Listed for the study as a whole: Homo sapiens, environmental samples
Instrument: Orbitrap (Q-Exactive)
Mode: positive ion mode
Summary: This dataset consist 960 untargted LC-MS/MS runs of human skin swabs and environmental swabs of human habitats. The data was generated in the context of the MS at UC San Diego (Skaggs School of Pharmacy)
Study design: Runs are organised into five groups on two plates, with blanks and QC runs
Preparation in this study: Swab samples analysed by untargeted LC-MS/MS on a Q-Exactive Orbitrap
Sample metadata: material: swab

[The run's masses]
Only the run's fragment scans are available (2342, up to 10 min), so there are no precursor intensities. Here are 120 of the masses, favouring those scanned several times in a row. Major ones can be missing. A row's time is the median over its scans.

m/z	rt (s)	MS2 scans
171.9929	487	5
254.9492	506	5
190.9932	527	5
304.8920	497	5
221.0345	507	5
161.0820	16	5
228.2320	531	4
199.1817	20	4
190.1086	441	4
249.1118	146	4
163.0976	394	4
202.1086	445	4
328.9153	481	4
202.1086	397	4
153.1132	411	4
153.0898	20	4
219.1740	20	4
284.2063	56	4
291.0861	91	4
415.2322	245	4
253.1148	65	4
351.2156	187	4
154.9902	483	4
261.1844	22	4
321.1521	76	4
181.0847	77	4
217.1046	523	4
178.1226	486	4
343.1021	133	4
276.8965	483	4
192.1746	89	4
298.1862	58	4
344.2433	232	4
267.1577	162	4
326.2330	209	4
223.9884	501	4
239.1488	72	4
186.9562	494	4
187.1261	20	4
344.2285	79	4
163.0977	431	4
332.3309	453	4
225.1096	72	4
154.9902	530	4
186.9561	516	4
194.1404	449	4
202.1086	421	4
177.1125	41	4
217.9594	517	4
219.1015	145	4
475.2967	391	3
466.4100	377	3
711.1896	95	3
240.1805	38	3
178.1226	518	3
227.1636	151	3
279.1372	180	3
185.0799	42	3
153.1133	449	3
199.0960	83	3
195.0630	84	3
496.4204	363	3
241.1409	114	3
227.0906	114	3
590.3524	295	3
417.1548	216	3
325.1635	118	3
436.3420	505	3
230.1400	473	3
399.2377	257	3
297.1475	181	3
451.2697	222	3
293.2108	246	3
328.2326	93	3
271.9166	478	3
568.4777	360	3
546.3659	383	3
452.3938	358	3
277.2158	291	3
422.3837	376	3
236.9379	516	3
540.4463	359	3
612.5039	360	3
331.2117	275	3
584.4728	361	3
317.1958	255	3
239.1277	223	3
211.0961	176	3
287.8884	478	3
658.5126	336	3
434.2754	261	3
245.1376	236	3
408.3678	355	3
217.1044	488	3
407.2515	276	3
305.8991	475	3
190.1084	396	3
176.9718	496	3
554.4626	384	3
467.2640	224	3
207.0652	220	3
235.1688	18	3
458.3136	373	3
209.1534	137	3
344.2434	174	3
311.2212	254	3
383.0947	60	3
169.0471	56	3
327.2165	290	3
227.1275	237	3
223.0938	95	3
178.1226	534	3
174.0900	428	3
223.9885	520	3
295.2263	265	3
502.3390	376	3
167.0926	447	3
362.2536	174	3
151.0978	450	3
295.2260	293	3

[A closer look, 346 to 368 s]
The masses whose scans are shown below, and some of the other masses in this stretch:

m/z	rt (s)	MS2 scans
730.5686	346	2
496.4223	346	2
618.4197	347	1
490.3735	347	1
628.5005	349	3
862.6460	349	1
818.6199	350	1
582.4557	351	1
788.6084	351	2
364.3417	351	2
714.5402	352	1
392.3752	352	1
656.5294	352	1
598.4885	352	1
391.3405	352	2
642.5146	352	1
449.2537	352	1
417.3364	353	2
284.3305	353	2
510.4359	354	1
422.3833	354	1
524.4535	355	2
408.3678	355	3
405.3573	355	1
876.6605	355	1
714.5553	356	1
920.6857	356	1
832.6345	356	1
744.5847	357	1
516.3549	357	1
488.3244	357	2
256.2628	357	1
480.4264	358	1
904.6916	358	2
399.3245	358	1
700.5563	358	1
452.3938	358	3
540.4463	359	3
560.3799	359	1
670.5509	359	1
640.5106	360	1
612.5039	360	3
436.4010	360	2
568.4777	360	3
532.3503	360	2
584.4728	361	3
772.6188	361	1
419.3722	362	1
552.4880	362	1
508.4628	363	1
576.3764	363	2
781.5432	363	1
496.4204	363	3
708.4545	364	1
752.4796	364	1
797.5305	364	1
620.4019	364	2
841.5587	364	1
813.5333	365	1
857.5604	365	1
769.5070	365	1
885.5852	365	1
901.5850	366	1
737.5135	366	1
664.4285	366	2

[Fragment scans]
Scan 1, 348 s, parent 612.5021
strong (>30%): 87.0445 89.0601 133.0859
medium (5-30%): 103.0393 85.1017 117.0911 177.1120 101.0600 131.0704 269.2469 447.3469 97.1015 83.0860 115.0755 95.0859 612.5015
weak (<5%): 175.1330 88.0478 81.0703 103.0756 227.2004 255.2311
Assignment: Ion C32H70NO9+, likely [M+NH4]+ of C32H66O9; structure open.
Annotated peaks: 81.0703: C6H9+; 83.0860: C6H11+; 85.1017: C6H13+; 87.0445: C4H7O2+; 95.0859: C7H11+; 97.1015: C7H13+; 101.0600: C5H9O2+; 103.0393: C4H7O3+; 103.0756: C5H11O2+; 115.0755: C6H11O2+; 117.0911: C6H13O2+; 131.0704: C6H11O3+; 175.1330: C9H19O3+; 227.2004: C14H27O2+; 269.2469: C17H33O2+; 612.5015: C32H70NO9+ precursor
Ranked candidates for C32H66O9 [M+NH4]+: CCCCCCCCCCCCCCCCOCCOCCOCCOCCOCCOCCOCCOCCO, p=53%; none of these, p=47%

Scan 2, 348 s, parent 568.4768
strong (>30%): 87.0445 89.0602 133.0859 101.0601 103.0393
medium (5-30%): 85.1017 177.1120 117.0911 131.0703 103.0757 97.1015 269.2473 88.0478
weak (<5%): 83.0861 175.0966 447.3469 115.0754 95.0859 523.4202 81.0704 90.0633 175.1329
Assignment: Ion C30H66NO8+, likely [M+NH4]+ of C30H62O8; structure open. This scan alone may not settle the call.
Annotated peaks: 83.0861: C6H11+; 85.1017: C6H13+; 87.0445: C4H7O2+; 95.0859: C7H11+; 97.1015: C7H13+; 101.0601: C5H9O2+; 103.0393: C4H7O3+; 103.0757: C5H11O2+; 115.0754: C6H11O2+; 117.0911: C6H13O2+; 131.0703: C6H11O3+; 175.0966: C8H15O4+; 269.2473: C17H33O2+; 523.4202: C28H59O8+ loss of C2H7N
Ranked candidates for C30H62O8 [M+NH4]+: CCCCCCCCCCCCCCCCOCCOCCOCCOCCOCCOCCOCCO, p=35%; none of these, p=65%

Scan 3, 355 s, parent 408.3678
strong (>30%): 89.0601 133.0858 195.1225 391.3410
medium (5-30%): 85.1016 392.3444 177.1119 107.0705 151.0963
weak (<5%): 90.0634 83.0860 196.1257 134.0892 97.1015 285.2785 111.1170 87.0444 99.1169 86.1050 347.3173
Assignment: Tentatively 2-[2-[2-(2-tetradecoxyethoxy)ethoxy]ethoxy]ethanol, CCCCCCCCCCCCCCOCCOCCOCCOCCO or a related isomer (C22H46O5, [M+NH4]+). Class: Organooxygen compounds.
Annotated peaks: 85.1016: C6H13+; 107.0705: C4H11O3+; 151.0963: C6H15O4+; 195.1225: C8H19O5+; 391.3410: C22H47O5+ loss of NH3

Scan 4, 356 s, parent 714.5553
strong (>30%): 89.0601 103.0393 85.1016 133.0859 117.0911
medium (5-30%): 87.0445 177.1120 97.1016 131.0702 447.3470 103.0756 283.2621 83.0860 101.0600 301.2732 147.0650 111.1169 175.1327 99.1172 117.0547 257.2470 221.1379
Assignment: By mass alone: 131.0702 C6H11O3+, 117.0911 C6H13O2+, 117.0547 C5H9O3+, 111.1169 C8H15+, 103.0756 C5H11O2+, 103.0393 C4H7O3+, 101.0600 C5H9O2+, 99.1172 C7H15+, 97.1016 C7H13+, 89.0601 C4H9O2+, 87.0445 C4H7O2+, 85.1016 C6H13+, 83.0860 C6H11+. Formula: undetermined. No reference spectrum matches.

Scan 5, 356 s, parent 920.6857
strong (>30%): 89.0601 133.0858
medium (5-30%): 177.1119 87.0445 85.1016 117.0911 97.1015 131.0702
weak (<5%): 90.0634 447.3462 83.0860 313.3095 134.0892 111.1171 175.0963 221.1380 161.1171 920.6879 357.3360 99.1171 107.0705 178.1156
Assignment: Tentatively CCCCCCCCCCCCCCCCOCCOCCOCCOCCOCCOCCOCCOCCOCCOCCOCCOCCOCCOCCOCCO or a related isomer (C46H94O16, [M+NH4]+).
Annotated peaks: 83.0860: C6H11+; 85.1016: C6H13+; 87.0445: C4H7O2+; 89.0601: C4H9O2+; 97.1015: C7H13+; 117.0911: C6H13O2+; 131.0702: C6H11O3+; 177.1119: C8H17O4+; 447.3462: C28H47O4+; 920.6879: C46H98NO16+ precursor
Ranked candidates for C46H94O16 [M+NH4]+: CCCCCCCCCCCCCCCCOCCOCCOCCOCCOCCOCCOCCOCCOCCOCCOCCOCCOCCOCCOCCO, p=37%; none of these, p=63%

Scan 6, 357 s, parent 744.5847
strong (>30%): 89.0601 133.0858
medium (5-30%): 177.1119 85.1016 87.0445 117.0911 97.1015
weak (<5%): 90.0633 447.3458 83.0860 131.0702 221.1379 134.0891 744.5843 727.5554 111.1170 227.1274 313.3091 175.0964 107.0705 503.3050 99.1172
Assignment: Tentatively CCCCCCCCCCCCCCCCOCCOCCOCCOCCOCCOCCOCCOCCOCCOCCOCCO or a related isomer (C38H78O12, [M+NH4]+).
Annotated peaks: 85.1016: C6H13+; 87.0445: C4H7O2+; 89.0601: C4H9O2+; 97.1015: C7H13+; 117.0911: C6H13O2+; 177.1119: C8H17O4+; 744.5843: C38H82NO12+ precursor

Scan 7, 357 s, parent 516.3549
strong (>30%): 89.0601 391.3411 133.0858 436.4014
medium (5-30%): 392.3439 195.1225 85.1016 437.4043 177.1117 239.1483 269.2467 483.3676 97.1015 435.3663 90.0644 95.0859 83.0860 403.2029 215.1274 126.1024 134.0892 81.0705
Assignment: Tentative composition C24H54NO8S+. The call may need more than this one scan.
Annotated peaks: 81.0705: C6H9+; 83.0860: C6H11+; 85.1016: C6H13+; 89.0601: C4H9O2+; 95.0859: C7H11+; 97.1015: C7H13+; 177.1117: C8H17O4+; 195.1225: C8H19O5+; 215.1274: C11H19O4+; 239.1483: C10H23O6+; 391.3411: C22H47O5+ loss of C2H7NO3S

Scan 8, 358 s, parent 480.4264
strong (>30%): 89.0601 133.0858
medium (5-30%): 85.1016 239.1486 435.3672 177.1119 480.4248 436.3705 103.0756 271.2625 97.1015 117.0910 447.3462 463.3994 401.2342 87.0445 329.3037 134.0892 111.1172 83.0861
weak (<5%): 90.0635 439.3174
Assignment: Tentatively 2-[2-[2-[2-(2-hexadecoxyethoxy)ethoxy]ethoxy]ethoxy]ethanol, CCCCCCCCCCCCCCCCOCCOCCOCCOCCOCCO or a related isomer (C26H54O6, [M+NH4]+).
Annotated peaks: 83.0861: C6H11+; 85.1016: C6H13+; 87.0445: C4H7O2+; 97.1015: C7H13+; 103.0756: C5H11O2+; 111.1172: C8H15+; 117.0910: C6H13O2+; 239.1486: C10H23O6+; 435.3672: C24H51O6+ loss of C2H7N; 463.3994: C26H55O6+ loss of NH3; 480.4248: C26H58NO6+ precursor

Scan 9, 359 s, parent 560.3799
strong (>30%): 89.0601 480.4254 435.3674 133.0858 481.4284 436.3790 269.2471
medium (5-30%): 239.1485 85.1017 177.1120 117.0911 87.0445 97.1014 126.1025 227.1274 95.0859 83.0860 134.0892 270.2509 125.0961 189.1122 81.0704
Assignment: Tentative composition C29H54NO9+. The call may need more than this one scan.
Annotated peaks: 81.0704: C6H9+; 83.0860: C6H11+; 85.1017: C6H13+; 87.0445: C4H7O2+; 89.0601: C4H9O2+; 95.0859: C7H11+; 97.1014: C7H13+; 117.0911: C6H13O2+; 177.1120: C8H17O4+; 189.1122: C9H17O4+; 227.1274: C12H19O4+; 239.1485: C10H23O6+; 269.2471: C17H33O2+; 435.3674: C24H51O6+ loss of C5H3NO3; 436.3790: C27H50NO3+ loss of C2H4O6

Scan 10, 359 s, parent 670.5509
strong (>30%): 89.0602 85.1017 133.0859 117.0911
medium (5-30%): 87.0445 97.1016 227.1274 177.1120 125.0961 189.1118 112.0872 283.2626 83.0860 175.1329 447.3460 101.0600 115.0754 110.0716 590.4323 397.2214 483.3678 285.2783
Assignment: By mass alone: 117.0911 C6H13O2+, 115.0754 C6H11O2+, 112.0872 C5H10N3+, 110.0716 C5H8N3+, 101.0600 C5H9O2+, 97.1016 C7H13+, 89.0602 C4H9O2+, 87.0445 C4H7O2+, 85.1017 C6H13+, 83.0860 C6H11+. Formula: undetermined. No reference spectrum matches.

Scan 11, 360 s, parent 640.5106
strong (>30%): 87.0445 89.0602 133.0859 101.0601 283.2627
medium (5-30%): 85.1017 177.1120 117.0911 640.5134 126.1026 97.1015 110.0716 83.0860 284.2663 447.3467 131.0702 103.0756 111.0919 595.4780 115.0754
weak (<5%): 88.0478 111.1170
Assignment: By mass alone: 126.1026 C6H12N3+, 117.0911 C6H13O2+, 115.0754 C6H11O2+, 111.0919 C6H11N2+, 110.0716 C5H8N3+, 103.0756 C5H11O2+, 101.0601 C5H9O2+, 97.1015 C7H13+, 89.0602 C4H9O2+, 87.0445 C4H7O2+, 85.1017 C6H13+, 83.0860 C6H11+. Formula: undetermined. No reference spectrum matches.

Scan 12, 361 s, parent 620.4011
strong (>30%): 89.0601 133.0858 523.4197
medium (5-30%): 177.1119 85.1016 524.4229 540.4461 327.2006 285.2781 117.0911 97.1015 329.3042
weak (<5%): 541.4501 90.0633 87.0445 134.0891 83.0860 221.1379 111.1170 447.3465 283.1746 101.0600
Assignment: Likely CCCCCCCCCCCCCCOCCOCCOCCOCCOCCOCCOCCOS(=O)(=O)O or a close isomer (C28H58O11S, [M+NH4]+).
Annotated peaks: 83.0860: C6H11+; 85.1016: C6H13+; 87.0445: C4H7O2+; 89.0601: C4H9O2+; 97.1015: C7H13+; 117.0911: C6H13O2+; 177.1119: C8H17O4+; 285.2781: C18H37O2+; 329.3042: C20H41O3+; 523.4197: C28H59O8+ loss of H3NO3S

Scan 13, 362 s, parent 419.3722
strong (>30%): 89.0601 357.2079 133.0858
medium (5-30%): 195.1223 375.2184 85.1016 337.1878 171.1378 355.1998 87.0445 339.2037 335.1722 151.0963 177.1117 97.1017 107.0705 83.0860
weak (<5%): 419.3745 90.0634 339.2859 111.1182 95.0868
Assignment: Tentatively 2-[2-[2-(2-hexadecoxyethoxy)ethoxy]ethoxy]ethanol, CCCCCCCCCCCCCCCCOCCOCCOCCOCCO or a related isomer (C24H50O5, [M+H]+).
Annotated peaks: 83.0860: C6H11+; 85.1016: C6H13+; 87.0445: C4H7O2+; 97.1017: C7H13+; 107.0705: C4H11O3+; 151.0963: C6H15O4+; 171.1378: C10H19O2+; 195.1223: C8H19O5+; 419.3745: C24H51O5+ precursor
Ranked candidates for C24H50O5 [M+H]+: 2-[2-[2-(2-hexadecoxyethoxy)ethoxy]ethoxy]ethanol, CCCCCCCCCCCCCCCCOCCOCCOCCOCCO, p=38%; none of these, p=62%

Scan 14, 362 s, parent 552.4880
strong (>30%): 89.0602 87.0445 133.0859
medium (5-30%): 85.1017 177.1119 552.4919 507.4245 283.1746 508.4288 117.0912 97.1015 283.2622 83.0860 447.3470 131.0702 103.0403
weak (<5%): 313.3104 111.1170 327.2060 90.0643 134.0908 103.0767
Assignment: By mass alone: 117.0912 C6H13O2+, 97.1015 C7H13+, 89.0602 C4H9O2+, 87.0445 C4H7O2+, 85.1017 C6H13+, 83.0860 C6H11+. Formula: undetermined. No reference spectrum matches.

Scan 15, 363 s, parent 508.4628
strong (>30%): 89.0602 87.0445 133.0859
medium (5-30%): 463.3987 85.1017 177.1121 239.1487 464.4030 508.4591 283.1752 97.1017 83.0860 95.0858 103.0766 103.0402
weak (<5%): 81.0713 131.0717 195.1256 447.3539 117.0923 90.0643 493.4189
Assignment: By mass alone: 97.1017 C7H13+, 95.0858 C7H11+, 89.0602 C4H9O2+, 87.0445 C4H7O2+, 85.1017 C6H13+, 83.0860 C6H11+. Formula: undetermined. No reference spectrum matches.

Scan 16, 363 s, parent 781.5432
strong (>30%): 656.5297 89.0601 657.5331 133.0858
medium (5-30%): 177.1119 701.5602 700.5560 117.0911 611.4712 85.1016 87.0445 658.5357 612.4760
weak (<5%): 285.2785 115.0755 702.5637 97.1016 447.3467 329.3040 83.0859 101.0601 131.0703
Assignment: By mass alone: 117.0911 C6H13O2+, 89.0601 C4H9O2+, 87.0445 C4H7O2+, 85.1016 C6H13+. Formula: undetermined. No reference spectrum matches.

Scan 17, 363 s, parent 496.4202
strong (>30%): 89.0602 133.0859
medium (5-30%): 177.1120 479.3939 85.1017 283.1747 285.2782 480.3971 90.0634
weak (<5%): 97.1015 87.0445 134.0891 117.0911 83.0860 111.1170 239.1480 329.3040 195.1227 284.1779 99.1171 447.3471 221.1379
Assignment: Tentatively 3,6,9,12,15,18-Hexaoxadotriacontan-1-ol, CCCCCCCCCCCCCCOCCOCCOCCOCCOCCOCCO or a related isomer (C26H54O7, [M+NH4]+).
Annotated peaks: 85.1017: C6H13+; 87.0445: C4H7O2+; 97.1015: C7H13+; 283.1747: C12H27O7+; 479.3939: C26H55O7+ loss of NH3

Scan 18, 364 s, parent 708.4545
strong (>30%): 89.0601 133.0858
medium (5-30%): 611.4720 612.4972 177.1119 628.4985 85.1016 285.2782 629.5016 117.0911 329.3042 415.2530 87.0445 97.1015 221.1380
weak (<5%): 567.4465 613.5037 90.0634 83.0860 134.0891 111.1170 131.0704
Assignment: Ion C32H70NO13S+, likely [M+NH4]+ of C32H66O13S; structure open.
Annotated peaks: 85.1016: C6H13+; 87.0445: C4H7O2+; 89.0601: C4H9O2+; 97.1015: C7H13+; 117.0911: C6H13O2+; 177.1119: C8H17O4+; 221.1380: C10H21O5+; 285.2782: C18H37O2+; 329.3042: C20H41O3+; 415.2530: C18H39O10+; 567.4465: C30H63O9+ loss of C2H7NO4S; 611.4720: C32H67O10+ loss of H3NO3S
Ranked candidates for C32H66O13S [M+NH4]+: CCCCCCCCCCCCCCOCCOCCOCCOCCOCCOCCOCCOCCOCCOS(=O)(=O)O, p=50%; none of these, p=50%

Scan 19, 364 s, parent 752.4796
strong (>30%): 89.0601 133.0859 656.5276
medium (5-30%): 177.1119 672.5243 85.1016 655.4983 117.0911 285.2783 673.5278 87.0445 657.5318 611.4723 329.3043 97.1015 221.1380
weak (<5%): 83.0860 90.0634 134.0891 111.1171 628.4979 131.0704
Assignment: Tentatively CCCCCCCCCCCCCCOCCOCCOCCOCCOCCOCCOCCOCCOCCOCCOS(=O)(=O)O or a related isomer (C34H70O14S, [M+NH4]+).
Annotated peaks: 85.1016: C6H13+; 87.0445: C4H7O2+; 89.0601: C4H9O2+; 97.1015: C7H13+; 117.0911: C6H13O2+; 177.1119: C8H17O4+; 221.1380: C10H21O5+; 285.2783: C18H37O2+; 329.3043: C20H41O3+; 611.4723: C32H67O10+ loss of C2H7NO4S; 655.4983: C34H71O11+ loss of H3NO3S

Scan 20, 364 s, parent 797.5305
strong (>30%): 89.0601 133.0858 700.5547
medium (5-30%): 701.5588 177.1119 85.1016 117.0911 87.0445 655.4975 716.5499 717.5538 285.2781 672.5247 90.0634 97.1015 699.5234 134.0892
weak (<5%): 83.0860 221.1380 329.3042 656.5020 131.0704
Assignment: By mass alone: 117.0911 C6H13O2+, 97.1015 C7H13+, 89.0601 C4H9O2+, 87.0445 C4H7O2+, 85.1016 C6H13+. Formula: undetermined. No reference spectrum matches.

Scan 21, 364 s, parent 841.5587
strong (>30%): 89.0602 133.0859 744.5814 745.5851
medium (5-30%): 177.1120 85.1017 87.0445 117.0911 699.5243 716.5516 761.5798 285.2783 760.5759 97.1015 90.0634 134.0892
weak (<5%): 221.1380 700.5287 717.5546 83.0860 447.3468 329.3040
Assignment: By mass alone: 117.0911 C6H13O2+, 97.1015 C7H13+, 89.0602 C4H9O2+, 87.0445 C4H7O2+, 85.1017 C6H13+. Formula: undetermined. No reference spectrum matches.

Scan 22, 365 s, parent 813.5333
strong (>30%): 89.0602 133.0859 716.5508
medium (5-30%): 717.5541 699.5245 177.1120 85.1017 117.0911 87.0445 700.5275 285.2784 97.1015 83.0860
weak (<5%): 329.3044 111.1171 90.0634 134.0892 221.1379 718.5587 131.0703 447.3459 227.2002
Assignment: By mass alone: 117.0911 C6H13O2+, 97.1015 C7H13+, 89.0602 C4H9O2+, 87.0445 C4H7O2+, 85.1017 C6H13+, 83.0860 C6H11+. Formula: undetermined. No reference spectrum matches.

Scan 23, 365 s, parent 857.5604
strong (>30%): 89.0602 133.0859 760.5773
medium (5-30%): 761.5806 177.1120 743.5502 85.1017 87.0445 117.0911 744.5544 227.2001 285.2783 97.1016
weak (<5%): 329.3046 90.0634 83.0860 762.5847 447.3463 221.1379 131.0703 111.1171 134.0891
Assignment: By mass alone: 117.0911 C6H13O2+, 97.1016 C7H13+, 89.0602 C4H9O2+, 87.0445 C4H7O2+, 85.1017 C6H13+. Formula: undetermined. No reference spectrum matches.

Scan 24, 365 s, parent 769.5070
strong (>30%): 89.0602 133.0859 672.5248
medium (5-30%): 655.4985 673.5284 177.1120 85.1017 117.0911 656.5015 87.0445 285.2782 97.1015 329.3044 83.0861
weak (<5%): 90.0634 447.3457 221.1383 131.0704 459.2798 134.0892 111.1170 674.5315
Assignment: By mass alone: 117.0911 C6H13O2+, 97.1015 C7H13+, 89.0602 C4H9O2+, 87.0445 C4H7O2+, 85.1017 C6H13+, 83.0861 C6H11+. Formula: undetermined. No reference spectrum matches.

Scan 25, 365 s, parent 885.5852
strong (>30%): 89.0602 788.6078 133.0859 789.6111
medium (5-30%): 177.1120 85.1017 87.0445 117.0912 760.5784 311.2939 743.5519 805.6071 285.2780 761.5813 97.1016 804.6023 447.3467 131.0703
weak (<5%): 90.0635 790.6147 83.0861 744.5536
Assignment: By mass alone: 131.0703 C6H11O3+, 117.0912 C6H13O2+, 97.1016 C7H13+, 89.0602 C4H9O2+, 87.0445 C4H7O2+, 85.1017 C6H13+. Formula: undetermined. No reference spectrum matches.

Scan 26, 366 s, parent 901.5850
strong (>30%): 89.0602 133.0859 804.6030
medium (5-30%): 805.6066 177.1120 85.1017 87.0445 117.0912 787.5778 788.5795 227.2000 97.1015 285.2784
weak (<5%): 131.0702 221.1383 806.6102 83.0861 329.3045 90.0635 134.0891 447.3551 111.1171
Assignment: By mass alone: 117.0912 C6H13O2+, 97.1015 C7H13+, 89.0602 C4H9O2+, 87.0445 C4H7O2+, 85.1017 C6H13+. Formula: undetermined. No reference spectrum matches.

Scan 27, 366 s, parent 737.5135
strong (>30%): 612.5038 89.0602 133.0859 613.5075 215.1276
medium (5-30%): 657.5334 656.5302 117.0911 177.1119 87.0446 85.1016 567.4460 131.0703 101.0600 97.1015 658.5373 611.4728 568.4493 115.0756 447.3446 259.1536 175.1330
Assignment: By mass alone: 131.0703 C6H11O3+, 117.0911 C6H13O2+, 115.0756 C6H11O2+, 101.0600 C5H9O2+, 97.1015 C7H13+, 89.0602 C4H9O2+, 87.0446 C4H7O2+, 85.1016 C6H13+. Formula: undetermined. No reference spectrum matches.

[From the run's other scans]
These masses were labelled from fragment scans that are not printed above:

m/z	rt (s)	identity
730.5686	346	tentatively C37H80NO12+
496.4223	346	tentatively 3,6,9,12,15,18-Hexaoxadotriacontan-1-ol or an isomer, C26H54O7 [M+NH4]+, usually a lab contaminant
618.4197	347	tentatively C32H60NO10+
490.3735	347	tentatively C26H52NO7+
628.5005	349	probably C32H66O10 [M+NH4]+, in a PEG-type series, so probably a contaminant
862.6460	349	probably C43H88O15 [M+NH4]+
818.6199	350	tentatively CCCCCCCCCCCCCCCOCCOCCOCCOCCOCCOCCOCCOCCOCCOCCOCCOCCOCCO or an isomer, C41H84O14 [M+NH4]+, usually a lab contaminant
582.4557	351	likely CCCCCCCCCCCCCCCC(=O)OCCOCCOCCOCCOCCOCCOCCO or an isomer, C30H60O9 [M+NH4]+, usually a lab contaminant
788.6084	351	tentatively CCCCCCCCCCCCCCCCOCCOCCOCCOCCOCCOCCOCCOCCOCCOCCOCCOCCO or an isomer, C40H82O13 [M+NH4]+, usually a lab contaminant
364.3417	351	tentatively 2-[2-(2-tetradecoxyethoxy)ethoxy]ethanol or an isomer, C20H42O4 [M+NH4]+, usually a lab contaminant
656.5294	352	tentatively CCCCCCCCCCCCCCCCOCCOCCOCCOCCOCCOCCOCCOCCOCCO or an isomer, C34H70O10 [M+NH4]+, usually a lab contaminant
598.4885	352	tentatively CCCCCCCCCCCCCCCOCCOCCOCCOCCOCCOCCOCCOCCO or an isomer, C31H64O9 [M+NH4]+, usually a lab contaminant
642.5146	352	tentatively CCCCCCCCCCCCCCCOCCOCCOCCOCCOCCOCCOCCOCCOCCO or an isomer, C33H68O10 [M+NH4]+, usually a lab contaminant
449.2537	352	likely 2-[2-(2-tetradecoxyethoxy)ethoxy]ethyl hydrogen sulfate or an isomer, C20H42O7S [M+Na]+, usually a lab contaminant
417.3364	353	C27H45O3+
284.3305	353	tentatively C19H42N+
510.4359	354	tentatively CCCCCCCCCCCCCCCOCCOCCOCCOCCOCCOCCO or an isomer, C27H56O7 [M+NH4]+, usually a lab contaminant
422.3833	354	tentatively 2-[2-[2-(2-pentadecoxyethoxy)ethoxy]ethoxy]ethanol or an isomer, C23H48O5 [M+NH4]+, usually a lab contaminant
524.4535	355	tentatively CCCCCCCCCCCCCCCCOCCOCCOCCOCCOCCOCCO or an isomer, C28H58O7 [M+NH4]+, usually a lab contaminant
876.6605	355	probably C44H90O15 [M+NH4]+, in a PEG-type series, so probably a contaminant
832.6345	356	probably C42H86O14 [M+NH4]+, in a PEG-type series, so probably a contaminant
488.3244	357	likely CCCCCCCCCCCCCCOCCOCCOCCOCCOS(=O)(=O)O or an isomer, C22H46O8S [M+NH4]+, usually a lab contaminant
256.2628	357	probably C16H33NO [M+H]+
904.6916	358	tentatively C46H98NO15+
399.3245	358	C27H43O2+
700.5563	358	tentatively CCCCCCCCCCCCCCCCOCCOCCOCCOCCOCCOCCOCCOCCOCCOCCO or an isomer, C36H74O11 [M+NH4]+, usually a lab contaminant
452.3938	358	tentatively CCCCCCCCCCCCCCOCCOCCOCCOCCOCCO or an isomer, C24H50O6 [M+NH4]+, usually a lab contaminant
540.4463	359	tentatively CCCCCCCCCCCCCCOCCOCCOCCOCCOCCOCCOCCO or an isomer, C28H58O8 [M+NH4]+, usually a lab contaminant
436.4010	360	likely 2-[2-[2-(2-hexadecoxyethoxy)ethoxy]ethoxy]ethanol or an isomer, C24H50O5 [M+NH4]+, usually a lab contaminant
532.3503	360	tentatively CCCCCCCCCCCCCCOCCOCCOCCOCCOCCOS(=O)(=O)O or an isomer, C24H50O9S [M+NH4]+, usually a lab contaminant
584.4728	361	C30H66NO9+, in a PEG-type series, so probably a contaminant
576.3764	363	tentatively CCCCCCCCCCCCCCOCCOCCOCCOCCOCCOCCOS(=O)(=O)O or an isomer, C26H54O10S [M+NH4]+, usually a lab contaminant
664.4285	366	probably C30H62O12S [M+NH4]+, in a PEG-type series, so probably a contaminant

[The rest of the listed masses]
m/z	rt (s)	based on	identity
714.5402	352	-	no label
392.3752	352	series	probably an ethoxylated polymer, one of a series with steps of C2H4O
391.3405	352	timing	probably [M+H]+ of the molecule that gives 408.3678 (C22H46O5), usually a lab contaminant
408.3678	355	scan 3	tentatively 2-[2-[2-(2-tetradecoxyethoxy)ethoxy]ethoxy]ethanol or an isomer, C22H46O5 [M+NH4]+, usually a lab contaminant
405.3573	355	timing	probably [M+H]+ of the molecule that gives 422.3833 (C23H48O5), usually a lab contaminant
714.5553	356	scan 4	no label
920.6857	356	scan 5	tentatively CCCCCCCCCCCCCCCCOCCOCCOCCOCCOCCOCCOCCOCCOCCOCCOCCOCCOCCOCCOCCO or an isomer, C46H94O16 [M+NH4]+, usually a lab contaminant
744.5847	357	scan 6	tentatively CCCCCCCCCCCCCCCCOCCOCCOCCOCCOCCOCCOCCOCCOCCOCCOCCO or an isomer, C38H78O12 [M+NH4]+, usually a lab contaminant
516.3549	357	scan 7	tentatively C24H54NO8S+
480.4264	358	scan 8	tentatively 2-[2-[2-[2-(2-hexadecoxyethoxy)ethoxy]ethoxy]ethoxy]ethanol or an isomer, C26H54O6 [M+NH4]+, usually a lab contaminant
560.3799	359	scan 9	tentatively C29H54NO9+
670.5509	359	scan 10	no label
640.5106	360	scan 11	no label
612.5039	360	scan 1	probably C32H66O9 [M+NH4]+, in a PEG-type series, so probably a contaminant
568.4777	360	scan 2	probably C30H62O8 [M+NH4]+, in a PEG-type series, so probably a contaminant
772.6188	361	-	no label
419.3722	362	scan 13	tentatively 2-[2-[2-(2-hexadecoxyethoxy)ethoxy]ethoxy]ethanol or an isomer, C24H50O5 [M+H]+, usually a lab contaminant
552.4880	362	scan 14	no label
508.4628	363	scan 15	no label
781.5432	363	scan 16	no label
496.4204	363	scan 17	tentatively 3,6,9,12,15,18-Hexaoxadotriacontan-1-ol or an isomer, C26H54O7 [M+NH4]+, usually a lab contaminant
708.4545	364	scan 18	probably C32H66O13S [M+NH4]+, in a PEG-type series, so probably a contaminant
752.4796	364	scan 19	tentatively CCCCCCCCCCCCCCOCCOCCOCCOCCOCCOCCOCCOCCOCCOCCOS(=O)(=O)O or an isomer, C34H70O14S [M+NH4]+, usually a lab contaminant
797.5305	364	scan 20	no label
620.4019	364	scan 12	likely CCCCCCCCCCCCCCOCCOCCOCCOCCOCCOCCOCCOS(=O)(=O)O or an isomer, C28H58O11S [M+NH4]+, usually a lab contaminant
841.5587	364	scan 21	no label
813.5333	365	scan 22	no label
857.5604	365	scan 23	no label
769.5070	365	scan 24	no label
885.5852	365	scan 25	no label
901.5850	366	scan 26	no label
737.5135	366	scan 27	no label

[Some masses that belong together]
- At 354 s, 2 masses probably come from one molecule, tentatively 2-[2-[2-(2-pentadecoxyethoxy)ethoxy]ethoxy]ethanol or an isomer (C23H48O5), usually a lab contaminant: 422.3833 [M+NH4]+ and 405.3573 [M+H]+.
- At 355 s, 2 masses probably come from one molecule, tentatively 2-[2-[2-(2-tetradecoxyethoxy)ethoxy]ethoxy]ethanol or an isomer (C22H46O5), usually a lab contaminant: 408.3678 [M+NH4]+ and 391.3405 [M+H]+.